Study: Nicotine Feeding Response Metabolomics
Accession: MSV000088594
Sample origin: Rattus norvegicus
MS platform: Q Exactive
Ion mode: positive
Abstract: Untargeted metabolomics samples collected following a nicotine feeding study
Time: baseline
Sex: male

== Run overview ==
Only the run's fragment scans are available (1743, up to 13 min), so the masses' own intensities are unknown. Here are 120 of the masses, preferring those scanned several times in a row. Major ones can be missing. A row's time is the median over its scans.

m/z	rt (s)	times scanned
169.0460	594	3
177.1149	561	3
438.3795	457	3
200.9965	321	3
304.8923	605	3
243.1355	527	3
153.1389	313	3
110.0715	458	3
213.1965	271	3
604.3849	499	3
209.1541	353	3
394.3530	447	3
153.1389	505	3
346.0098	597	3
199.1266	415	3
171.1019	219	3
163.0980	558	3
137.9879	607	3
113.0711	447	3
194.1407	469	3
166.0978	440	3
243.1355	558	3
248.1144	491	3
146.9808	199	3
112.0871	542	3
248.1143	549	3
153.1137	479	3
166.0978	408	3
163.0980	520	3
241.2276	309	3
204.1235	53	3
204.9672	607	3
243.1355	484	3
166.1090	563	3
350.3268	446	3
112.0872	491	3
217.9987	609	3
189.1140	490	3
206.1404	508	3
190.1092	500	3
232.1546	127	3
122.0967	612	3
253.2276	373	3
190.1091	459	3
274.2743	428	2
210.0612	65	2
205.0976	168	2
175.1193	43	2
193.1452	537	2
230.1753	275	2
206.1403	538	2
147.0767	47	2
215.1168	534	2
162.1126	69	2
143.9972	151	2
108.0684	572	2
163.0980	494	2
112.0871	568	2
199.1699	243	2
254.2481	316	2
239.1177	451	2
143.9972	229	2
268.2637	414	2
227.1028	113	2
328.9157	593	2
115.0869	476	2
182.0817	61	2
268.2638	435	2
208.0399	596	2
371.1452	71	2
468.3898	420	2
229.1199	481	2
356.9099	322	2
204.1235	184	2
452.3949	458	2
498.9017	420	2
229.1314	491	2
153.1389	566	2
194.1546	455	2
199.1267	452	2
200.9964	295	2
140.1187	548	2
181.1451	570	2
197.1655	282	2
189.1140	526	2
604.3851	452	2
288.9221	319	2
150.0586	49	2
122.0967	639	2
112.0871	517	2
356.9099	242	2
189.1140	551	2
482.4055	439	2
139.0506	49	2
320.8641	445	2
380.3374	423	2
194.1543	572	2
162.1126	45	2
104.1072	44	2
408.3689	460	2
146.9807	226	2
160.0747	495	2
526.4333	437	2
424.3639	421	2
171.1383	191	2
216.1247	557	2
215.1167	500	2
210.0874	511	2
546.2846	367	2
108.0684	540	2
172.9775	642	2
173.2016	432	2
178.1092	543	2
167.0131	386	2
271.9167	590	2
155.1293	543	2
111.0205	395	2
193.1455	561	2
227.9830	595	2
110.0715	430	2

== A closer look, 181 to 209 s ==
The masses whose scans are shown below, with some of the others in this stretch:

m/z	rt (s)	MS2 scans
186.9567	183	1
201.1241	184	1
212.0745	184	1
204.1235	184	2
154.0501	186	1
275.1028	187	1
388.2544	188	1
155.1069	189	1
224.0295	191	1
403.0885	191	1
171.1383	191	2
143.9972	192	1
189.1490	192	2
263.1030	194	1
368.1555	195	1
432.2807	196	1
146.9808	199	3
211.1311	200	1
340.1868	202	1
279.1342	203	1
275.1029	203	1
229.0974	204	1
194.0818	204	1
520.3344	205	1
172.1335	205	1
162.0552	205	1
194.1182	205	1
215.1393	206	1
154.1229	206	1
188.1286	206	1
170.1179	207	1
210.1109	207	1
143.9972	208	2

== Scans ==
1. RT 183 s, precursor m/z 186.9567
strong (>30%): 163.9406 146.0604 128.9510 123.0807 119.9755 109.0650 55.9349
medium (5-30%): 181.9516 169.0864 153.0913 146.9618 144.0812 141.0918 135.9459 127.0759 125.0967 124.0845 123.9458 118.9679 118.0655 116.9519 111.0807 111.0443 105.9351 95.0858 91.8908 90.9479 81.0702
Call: Reads as inorganic or metal-containing ion.

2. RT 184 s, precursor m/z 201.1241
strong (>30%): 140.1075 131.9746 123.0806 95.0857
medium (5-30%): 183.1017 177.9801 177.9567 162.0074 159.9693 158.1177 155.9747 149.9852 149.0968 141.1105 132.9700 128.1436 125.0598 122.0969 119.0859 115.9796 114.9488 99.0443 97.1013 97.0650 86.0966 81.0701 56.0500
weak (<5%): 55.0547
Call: Ion formula C9H17N2O3+; adduct and structure open.
Peak formulas, by exact mass: 55.0547 = C4H7+; 56.0500 = C3H6N+; 81.0701 = C6H9+; 86.0966 = C5H12N+; 95.0857 = C7H11+; 97.0650 = C6H9O+; 97.1013 = C7H13+; 99.0443 = C5H7O2+; 122.0969 = C8H12N+ loss of CH5NO3; 123.0806 = C8H11O+ loss of CH6N2O2; 125.0598 = C7H9O2+ loss of C2H8N2O; 140.1075 = C8H14NO+ loss of CH3NO2; 158.1177 = C8H16NO2+ loss of HNCO

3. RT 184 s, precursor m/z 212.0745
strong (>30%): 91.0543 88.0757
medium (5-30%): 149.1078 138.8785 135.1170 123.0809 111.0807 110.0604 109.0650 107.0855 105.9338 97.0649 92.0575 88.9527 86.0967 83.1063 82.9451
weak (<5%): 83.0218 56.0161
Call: Likely formula C10H13NO2S ([M+H]+, ion C10H14NO2S+).
Peak formulas, by exact mass: 88.0757 = C4H10NO+; 91.0543 = C7H7+; 97.0649 = C6H9O+; 107.0855 = C8H11+; 109.0650 = C7H9O+; 110.0604 = C6H8NO+; 111.0807 = C7H11O+; 123.0809 = C8H11O+ loss of C2H3NOS
Structure candidates for C10H13NO2S [M+H]+, most likely first: S-Benzyl-cysteine, NC(CSCc1ccccc1)C(=O)O: 0.29; other: 0.71

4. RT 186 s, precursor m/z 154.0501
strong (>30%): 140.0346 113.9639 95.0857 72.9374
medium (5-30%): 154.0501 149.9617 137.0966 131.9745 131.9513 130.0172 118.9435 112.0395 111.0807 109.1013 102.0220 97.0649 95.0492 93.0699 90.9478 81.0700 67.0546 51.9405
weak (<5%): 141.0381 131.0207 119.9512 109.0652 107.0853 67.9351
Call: Likely formula C7H7NO3 ([M+H]+, ion C7H8NO3+).

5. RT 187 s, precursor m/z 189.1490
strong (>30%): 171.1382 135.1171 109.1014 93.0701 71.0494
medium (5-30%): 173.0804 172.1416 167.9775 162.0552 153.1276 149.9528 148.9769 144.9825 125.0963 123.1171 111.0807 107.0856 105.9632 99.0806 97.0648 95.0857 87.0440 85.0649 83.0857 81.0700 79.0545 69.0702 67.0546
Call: Likely formula C10H20O3 ([M+H]+, ion C10H21O3+).
Peak formulas, by exact mass: 67.0546 = C5H7+; 69.0702 = C5H9+; 71.0494 = C4H7O+; 79.0545 = C6H7+; 81.0700 = C6H9+; 83.0857 = C6H11+; 85.0649 = C5H9O+; 87.0440 = C4H7O2+; 93.0701 = C7H9+; 95.0857 = C7H11+; 97.0648 = C6H9O+; 99.0806 = C6H11O+ loss of C4H10O2; 107.0856 = C8H11+; 109.1014 = C8H13+; 111.0807 = C7H11O+; 123.1171 = C9H15+; 125.0963 = C8H13O+; 135.1171 = C10H15+ loss of 3 H2O; 153.1276 = C10H17O+ loss of 2 H2O; 171.1382 = C10H19O2+ loss of H2O
Structure candidates for C10H20O3 [M+H]+, most likely first: 10-Hydroxydecanoic acid, O=C(O)CCCCCCCCCO: 0.06; 2,6-Dimethyl-7-octene-2,3,6-triol, C=CC(C)(O)CCC(O)C(C)(C)O: 0.04; other: 0.90

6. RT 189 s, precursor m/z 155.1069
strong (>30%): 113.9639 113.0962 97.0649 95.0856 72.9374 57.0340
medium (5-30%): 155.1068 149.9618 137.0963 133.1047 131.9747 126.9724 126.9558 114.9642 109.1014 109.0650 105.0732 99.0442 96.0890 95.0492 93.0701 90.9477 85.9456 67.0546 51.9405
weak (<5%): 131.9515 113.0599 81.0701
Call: Likely formula C9H14O2 ([M+H]+, ion C9H15O2+).
Peak formulas, by exact mass: 57.0340 = C3H5O+ loss of C6H10O; 67.0546 = C5H7+ loss of C4H8O2; 81.0701 = C6H9+ loss of C3H6O2; 93.0701 = C7H9+ loss of C2H6O2; 95.0492 = C6H7O+ loss of C3H8O; 95.0856 = C7H11+ loss of C2H4O2; 97.0649 = C6H9O+ loss of C3H6O; 99.0442 = C5H7O2+ loss of C4H8; 109.0650 = C7H9O+ loss of C2H6O; 109.1014 = C8H13+ loss of CH2O2; 113.0599 = C6H9O2+ loss of C3H6; 113.0962 = C7H13O+ loss of C2H2O; 137.0963 = C9H13O+ loss of H2O; 155.1068 = C9H15O2+ precursor
Structure candidates for C9H14O2 [M+H]+, most likely first: non-3-ene-2,7-dione, CCC(=O)CCC=CC(C)=O: 0.26; 4-methyloct-3-ene-2,6-dione, CCC(=O)CC(C)=CC(C)=O: 0.15; 4-methyloct-4-ene-3,6-dione, CCC(=O)C=C(C)C(=O)CC: 0.05; other: 0.54

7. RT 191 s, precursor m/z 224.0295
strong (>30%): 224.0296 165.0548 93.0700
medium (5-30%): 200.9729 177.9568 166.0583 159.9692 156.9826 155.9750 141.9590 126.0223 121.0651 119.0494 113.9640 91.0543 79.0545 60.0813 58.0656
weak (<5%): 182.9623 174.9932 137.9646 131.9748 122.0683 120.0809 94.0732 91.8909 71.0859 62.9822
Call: Unknown.

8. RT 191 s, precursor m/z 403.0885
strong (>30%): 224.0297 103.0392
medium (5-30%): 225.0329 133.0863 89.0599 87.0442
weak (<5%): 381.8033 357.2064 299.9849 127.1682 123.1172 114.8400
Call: Small ions: 133.0863 C6H13O3+, 103.0392 C4H7O3+, 89.0599 C4H9O2+, 87.0442 C4H7O2+. Often a marker: 89.0599 (polyethylene glycol unit); isomers are possible.

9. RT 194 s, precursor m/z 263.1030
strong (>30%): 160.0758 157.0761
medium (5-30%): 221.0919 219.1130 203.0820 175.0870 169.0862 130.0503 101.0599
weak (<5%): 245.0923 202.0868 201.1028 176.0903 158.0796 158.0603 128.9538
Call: Likely formula C13H14N2O4 ([M+H]+, ion C13H15N2O4+).
Peak formulas, by exact mass: 101.0599 = C5H9O2+; 130.0503 = C5H8NO3+; 157.0761 = C10H9N2+; 158.0603 = C10H8NO+; 160.0758 = C10H10NO+; 169.0862 = C9H13O3+ loss of C4H2N2O; 175.0870 = C10H11N2O+ loss of C3H4O3; 202.0868 = C12H12NO2+ loss of CH3NO2; 203.0820 = C11H11N2O2+ loss of C2H4O2; 219.1130 = C12H15N2O2+ loss of CO2; 221.0919 = C11H13N2O3+ loss of C2H2O
Structure candidates for C13H14N2O4 [M+H]+, most likely first: O=C(O)CC(=O)NCCc1c[nH]c2ccc(O)cc12 (in silico): 0.05; 2-acetamido-3-(5-hydroxy-1H-indol-3-yl)propanoic acid, CC(=O)NC(Cc1c[nH]c2ccc(O)cc12)C(=O)O: 0.05; other: 0.90

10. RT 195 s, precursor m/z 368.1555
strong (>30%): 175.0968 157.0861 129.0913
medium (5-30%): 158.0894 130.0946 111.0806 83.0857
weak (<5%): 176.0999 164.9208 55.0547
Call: Likely formula C14H22O10 ([M+NH4]+, ion C14H26NO10+).
Peak formulas, by exact mass: 55.0547 = C4H7+; 83.0857 = C6H11+; 111.0806 = C7H11O+; 129.0913 = C7H13O2+; 157.0861 = C8H13O3+; 175.0968 = C8H15O4+
Structure candidates for C14H22O10 [M+NH4]+, most likely first: O=C(O)CCCCCCC(=O)OC1OC(C(=O)O)C(O)C(O)C1O (in silico): 0.16; other: 0.84

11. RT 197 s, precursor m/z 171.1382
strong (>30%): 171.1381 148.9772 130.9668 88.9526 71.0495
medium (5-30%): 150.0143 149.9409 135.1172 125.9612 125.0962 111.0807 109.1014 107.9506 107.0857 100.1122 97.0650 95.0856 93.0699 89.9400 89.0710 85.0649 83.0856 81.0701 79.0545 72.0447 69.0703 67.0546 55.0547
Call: Appears at about the same time as scan 5, and the two masses fit one molecule, C10H20O3, as [M+H]+ there and [M+H-H2O]+ here. So this ion is probably C10H19O2+.
Peak formulas, by exact mass: 55.0547 = C4H7+; 67.0546 = C5H7+; 69.0703 = C5H9+; 71.0495 = C4H7O+; 79.0545 = C6H7+; 81.0701 = C6H9+ loss of C4H10O2; 83.0856 = C6H11+ loss of C4H8O2; 85.0649 = C5H9O+ loss of C5H10O; 93.0699 = C7H9+; 95.0856 = C7H11+ loss of C3H8O2; 97.0650 = C6H9O+ loss of C4H10O; 107.0857 = C8H11+; 109.1014 = C8H13+ loss of C2H6O2; 111.0807 = C7H11O+ loss of C3H8O; 125.0962 = C8H13O+ loss of C2H6O; 135.1172 = C10H15+ loss of 2 H2O; 171.1381 = C10H19O2+ precursor

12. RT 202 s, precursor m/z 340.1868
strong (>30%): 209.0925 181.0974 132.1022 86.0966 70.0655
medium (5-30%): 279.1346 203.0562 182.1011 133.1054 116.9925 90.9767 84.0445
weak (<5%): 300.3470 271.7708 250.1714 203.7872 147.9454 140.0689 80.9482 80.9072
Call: Tentatively CCC(C)C(NC(=O)C1CCC(=O)N1)C(=O)N1CCCC1C(=O)O or a related isomer (C16H25N3O5, [M+H]+).
Peak formulas, by exact mass: 70.0655 = C4H8N+; 84.0445 = C4H6NO+; 86.0966 = C5H12N+; 116.9925 = C2HN2O4+; 132.1022 = C6H14NO2+; 181.0974 = C9H13N2O2+; 209.0925 = C10H13N2O3+; 279.1346 = C14H19N2O4+ loss of C2H7NO
Structure candidates for C16H25N3O5 [M+H]+, most likely first: CCC(C)C(NC(=O)C1CCC(=O)N1)C(=O)N1CCCC1C(=O)O: 0.06; CC(C)CC(NC(=O)C1CCCN1C(=O)C1CCC(=O)N1)C(=O)O (in silico): 0.03; CCC(C)C(NC(=O)C1CCCN1C(=O)C1CCC(=O)N1)C(=O)O (in silico): 0.03; other: 0.88

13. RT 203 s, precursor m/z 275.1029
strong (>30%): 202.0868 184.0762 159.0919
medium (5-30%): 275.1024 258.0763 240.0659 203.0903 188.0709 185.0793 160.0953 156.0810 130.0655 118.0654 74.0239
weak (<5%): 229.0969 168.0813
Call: Ion C14H15N2O4+; neutral C14H14N2O4, RDBE 9; structure open.
Peak formulas, by exact mass: 74.0239 = C2H4NO2+; 118.0654 = C8H8N+; 130.0655 = C9H8N+; 156.0810 = C11H10N+; 159.0919 = C10H11N2+; 168.0813 = C12H10N+; 184.0762 = C12H10NO+ loss of C2H5NO3; 188.0709 = C11H10NO2+ loss of C3H5NO2; 202.0868 = C12H12NO2+ loss of C2H3NO2; 240.0659 = C14H10NO3+ loss of H2O + NH3; 258.0763 = C14H12NO4+ loss of NH3; 275.1024 = C14H15N2O4+ precursor

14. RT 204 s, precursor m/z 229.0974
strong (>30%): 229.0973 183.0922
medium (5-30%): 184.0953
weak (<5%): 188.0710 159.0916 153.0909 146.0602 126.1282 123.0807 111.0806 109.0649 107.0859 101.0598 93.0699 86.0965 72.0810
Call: Likely formula C13H12N2O2 ([M+H]+, ion C13H13N2O2+).
Peak formulas, by exact mass: 109.0649 = C7H9O+; 146.0602 = C9H8NO+ loss of C4H5NO; 183.0922 = C12H11N2+ loss of CH2O2; 188.0710 = C11H10NO2+ loss of C2H3N; 229.0973 = C13H13N2O2+ precursor
Structure candidates for C13H12N2O2 [M+H]+, most likely first: CC1=NC(C(=O)O)Cc2c1[nH]c1ccccc21: 0.34; 1,4,5,10-tetrahydrophenazine-1-carboxylic acid, O=C(O)C1C=CCC2=C1Nc1ccccc1N2: 0.17; CC1=NCC(C(=O)O)c2c1[nH]c1ccccc21: 0.06; other: 0.43

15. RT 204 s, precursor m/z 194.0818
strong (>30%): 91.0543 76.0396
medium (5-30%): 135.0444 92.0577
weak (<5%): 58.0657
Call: C10H11NO3, seen as [M+H]+; assigned to Phenylacetylglycine, O=C(O)CNC(=O)Cc1ccccc1.
Peak formulas, by exact mass: 76.0396 = C2H6NO2+; 91.0543 = C7H7+ benzyl/tropylium; 135.0444 = C8H7O2+ loss of C2H5NO
Structure candidates for C10H11NO3 [M+H]+, most likely first: Phenylacetylglycine, O=C(O)CNC(=O)Cc1ccccc1: 0.93; other: 0.07

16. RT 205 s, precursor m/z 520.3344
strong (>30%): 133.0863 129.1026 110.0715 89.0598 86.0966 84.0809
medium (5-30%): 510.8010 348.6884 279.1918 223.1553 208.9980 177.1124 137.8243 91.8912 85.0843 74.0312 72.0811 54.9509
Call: Ion formula C22H50NO12+; adduct and structure open. A better scan would help confirm this.
Peak formulas, by exact mass: 89.0598 = C4H9O2+; 133.0863 = C6H13O3+; 177.1124 = C8H17O4+; 223.1553 = C10H23O5+

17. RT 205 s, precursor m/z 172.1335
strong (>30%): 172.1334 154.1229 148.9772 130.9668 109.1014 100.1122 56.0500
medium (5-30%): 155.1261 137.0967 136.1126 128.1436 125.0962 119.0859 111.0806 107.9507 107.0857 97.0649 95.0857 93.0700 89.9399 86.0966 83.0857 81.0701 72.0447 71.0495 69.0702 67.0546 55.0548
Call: Ion formula C9H18NO2+; adduct and structure open. May be an in-source fragment.
Peak formulas, by exact mass: 55.0548 = C4H7+; 56.0500 = C3H6N+; 67.0546 = C5H7+; 69.0702 = C5H9+; 71.0495 = C4H7O+; 72.0447 = C3H6NO+; 81.0701 = C6H9+ loss of C3H9NO2; 83.0857 = C6H11+ loss of C3H7NO2; 86.0966 = C5H12N+ loss of C4H6O2; 93.0700 = C7H9+; 95.0857 = C7H11+ loss of C2H7NO2; 97.0649 = C6H9O+ loss of C3H9NO; 100.1122 = C6H14N+ loss of C3H4O2; 107.0857 = C8H11+; 109.1014 = C8H13+ loss of CH5NO2; 111.0806 = C7H11O+ loss of C2H7NO; 119.0859 = C9H11+ loss of 2 H2O + NH3; 125.0962 = C8H13O+ loss of CH5NO; 128.1436 = C8H18N+ loss of CO2; 136.1126 = C9H14N+ loss of 2 H2O; 137.0967 = C9H13O+ loss of H2O + NH3; 154.1229 = C9H16NO+ loss of H2O; 172.1334 = C9H18NO2+ precursor

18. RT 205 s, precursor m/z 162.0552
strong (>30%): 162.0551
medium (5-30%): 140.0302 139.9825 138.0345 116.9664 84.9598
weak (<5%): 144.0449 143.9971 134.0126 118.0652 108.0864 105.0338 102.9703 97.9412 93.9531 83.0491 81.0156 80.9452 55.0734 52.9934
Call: Reads as metal adduct ion.

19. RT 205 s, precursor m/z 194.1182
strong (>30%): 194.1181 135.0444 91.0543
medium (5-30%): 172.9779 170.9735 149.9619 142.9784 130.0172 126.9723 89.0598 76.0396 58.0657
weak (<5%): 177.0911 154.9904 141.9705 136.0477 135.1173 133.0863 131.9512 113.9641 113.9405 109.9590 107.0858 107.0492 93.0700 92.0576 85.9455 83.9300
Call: Ion formula C11H16NO2+; adduct and structure open.
Peak formulas, by exact mass: 58.0657 = C3H8N+; 76.0396 = C2H6NO2+; 91.0543 = C7H7+; 93.0700 = C7H9+; 107.0492 = C7H7O+ loss of C4H9NO; 107.0858 = C8H11+ loss of C3H5NO2; 135.0444 = C8H7O2+ loss of C3H9N; 135.1173 = C10H15+ loss of CHNO2; 177.0911 = C11H13O2+ loss of NH3; 194.1181 = C11H16NO2+ precursor

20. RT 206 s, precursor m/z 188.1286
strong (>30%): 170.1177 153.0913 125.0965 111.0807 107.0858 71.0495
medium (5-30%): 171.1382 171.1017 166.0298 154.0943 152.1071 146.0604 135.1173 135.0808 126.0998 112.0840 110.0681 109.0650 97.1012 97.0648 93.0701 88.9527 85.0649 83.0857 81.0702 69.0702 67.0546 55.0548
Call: Ion formula C9H18NO3+; adduct and structure open.
Peak formulas, by exact mass: 55.0548 = C4H7+; 67.0546 = C5H7+; 69.0702 = C5H9+; 71.0495 = C4H7O+; 81.0702 = C6H9+; 83.0857 = C6H11+; 85.0649 = C5H9O+; 93.0701 = C7H9+; 97.0648 = C6H9O+ loss of C3H9NO2; 97.1012 = C7H13+ loss of C2H5NO3; 107.0858 = C8H11+; 109.0650 = C7H9O+; 111.0807 = C7H11O+ loss of C2H7NO2; 125.0965 = C8H13O+ loss of CH5NO2; 135.0808 = C9H11O+ loss of 2 H2O + NH3; 152.1071 = C9H14NO+ loss of 2 H2O; 153.0913 = C9H13O2+ loss of H2O + NH3; 170.1177 = C9H16NO2+ loss of H2O; 171.1017 = C9H15O3+ loss of NH3

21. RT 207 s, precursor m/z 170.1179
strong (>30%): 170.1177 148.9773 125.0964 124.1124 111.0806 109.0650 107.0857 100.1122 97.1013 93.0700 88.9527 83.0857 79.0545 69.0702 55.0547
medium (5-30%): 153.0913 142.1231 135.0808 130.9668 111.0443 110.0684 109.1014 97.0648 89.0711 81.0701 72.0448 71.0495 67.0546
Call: Ion formula C9H16NO2+; adduct and structure open.
Peak formulas, by exact mass: 55.0547 = C4H7+; 67.0546 = C5H7+; 69.0702 = C5H9+; 71.0495 = C4H7O+ loss of C5H9NO; 72.0448 = C3H6NO+ loss of C6H10O; 79.0545 = C6H7+ loss of C3H9NO2; 81.0701 = C6H9+ loss of C3H7NO2; 83.0857 = C6H11+ loss of C3H5NO2; 93.0700 = C7H9+ loss of C2H7NO2; 97.0648 = C6H9O+ loss of C3H7NO; 97.1013 = C7H13+ loss of C2H3NO2; 100.1122 = C6H14N+ loss of C3H2O2; 107.0857 = C8H11+ loss of CH5NO2; 109.0650 = C7H9O+ loss of C2H7NO; 109.1014 = C8H13+ loss of CH3NO2; 111.0443 = C6H7O2+ loss of C3H9N; 111.0806 = C7H11O+ loss of C2H5NO; 124.1124 = C8H14N+ loss of CH2O2; 125.0964 = C8H13O+ loss of CH3NO; 135.0808 = C9H11O+ loss of H2O + NH3; 142.1231 = C8H16NO+ loss of CO; 153.0913 = C9H13O2+ loss of NH3; 170.1177 = C9H16NO2+ precursor

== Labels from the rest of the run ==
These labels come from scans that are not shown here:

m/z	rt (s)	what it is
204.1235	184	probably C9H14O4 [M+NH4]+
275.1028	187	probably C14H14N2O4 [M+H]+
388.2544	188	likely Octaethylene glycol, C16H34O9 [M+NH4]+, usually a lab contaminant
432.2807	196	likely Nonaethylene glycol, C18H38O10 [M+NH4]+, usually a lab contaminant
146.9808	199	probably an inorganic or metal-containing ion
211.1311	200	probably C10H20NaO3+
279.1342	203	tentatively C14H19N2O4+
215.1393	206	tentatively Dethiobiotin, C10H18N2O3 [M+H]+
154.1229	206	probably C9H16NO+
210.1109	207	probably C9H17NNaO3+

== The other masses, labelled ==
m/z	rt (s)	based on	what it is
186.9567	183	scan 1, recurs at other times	probably an inorganic or metal-containing ion (perhaps background, or a peak's tail)
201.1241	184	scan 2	C9H17N2O3+
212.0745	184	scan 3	probably C10H13NO2S [M+H]+
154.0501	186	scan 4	probably C7H7NO3 [M+H]+
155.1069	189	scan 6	probably C9H14O2 [M+H]+
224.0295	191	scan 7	not assigned
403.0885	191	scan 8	not assigned
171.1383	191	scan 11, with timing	probably [M+H-H2O]+ of the molecule that gives 189.1490 (C10H20O3)
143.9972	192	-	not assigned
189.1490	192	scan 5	probably C10H20O3 [M+H]+
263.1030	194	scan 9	probably C13H14N2O4 [M+H]+
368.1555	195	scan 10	probably C14H22O10 [M+NH4]+
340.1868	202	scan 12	tentatively CCC(C)C(NC(=O)C1CCC(=O)N1)C(=O)N1CCCC1C(=O)O or an isomer, C16H25N3O5 [M+H]+
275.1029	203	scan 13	C14H15N2O4+
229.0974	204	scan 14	probably C13H12N2O2 [M+H]+
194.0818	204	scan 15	Phenylacetylglycine, C10H11NO3 [M+H]+
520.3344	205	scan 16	probably C22H50NO12+
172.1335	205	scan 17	C9H18NO2+
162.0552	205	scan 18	probably a metal adduct ion
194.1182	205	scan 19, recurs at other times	C11H16NO2+ (perhaps background, or a peak's tail)
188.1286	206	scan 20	C9H18NO3+
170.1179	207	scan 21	C9H16NO2+
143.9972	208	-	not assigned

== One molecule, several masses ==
- At 192 s, 2 masses probably come from one molecule, C10H20O3: 189.1490 [M+H]+ and 171.1383 [M+H-H2O]+.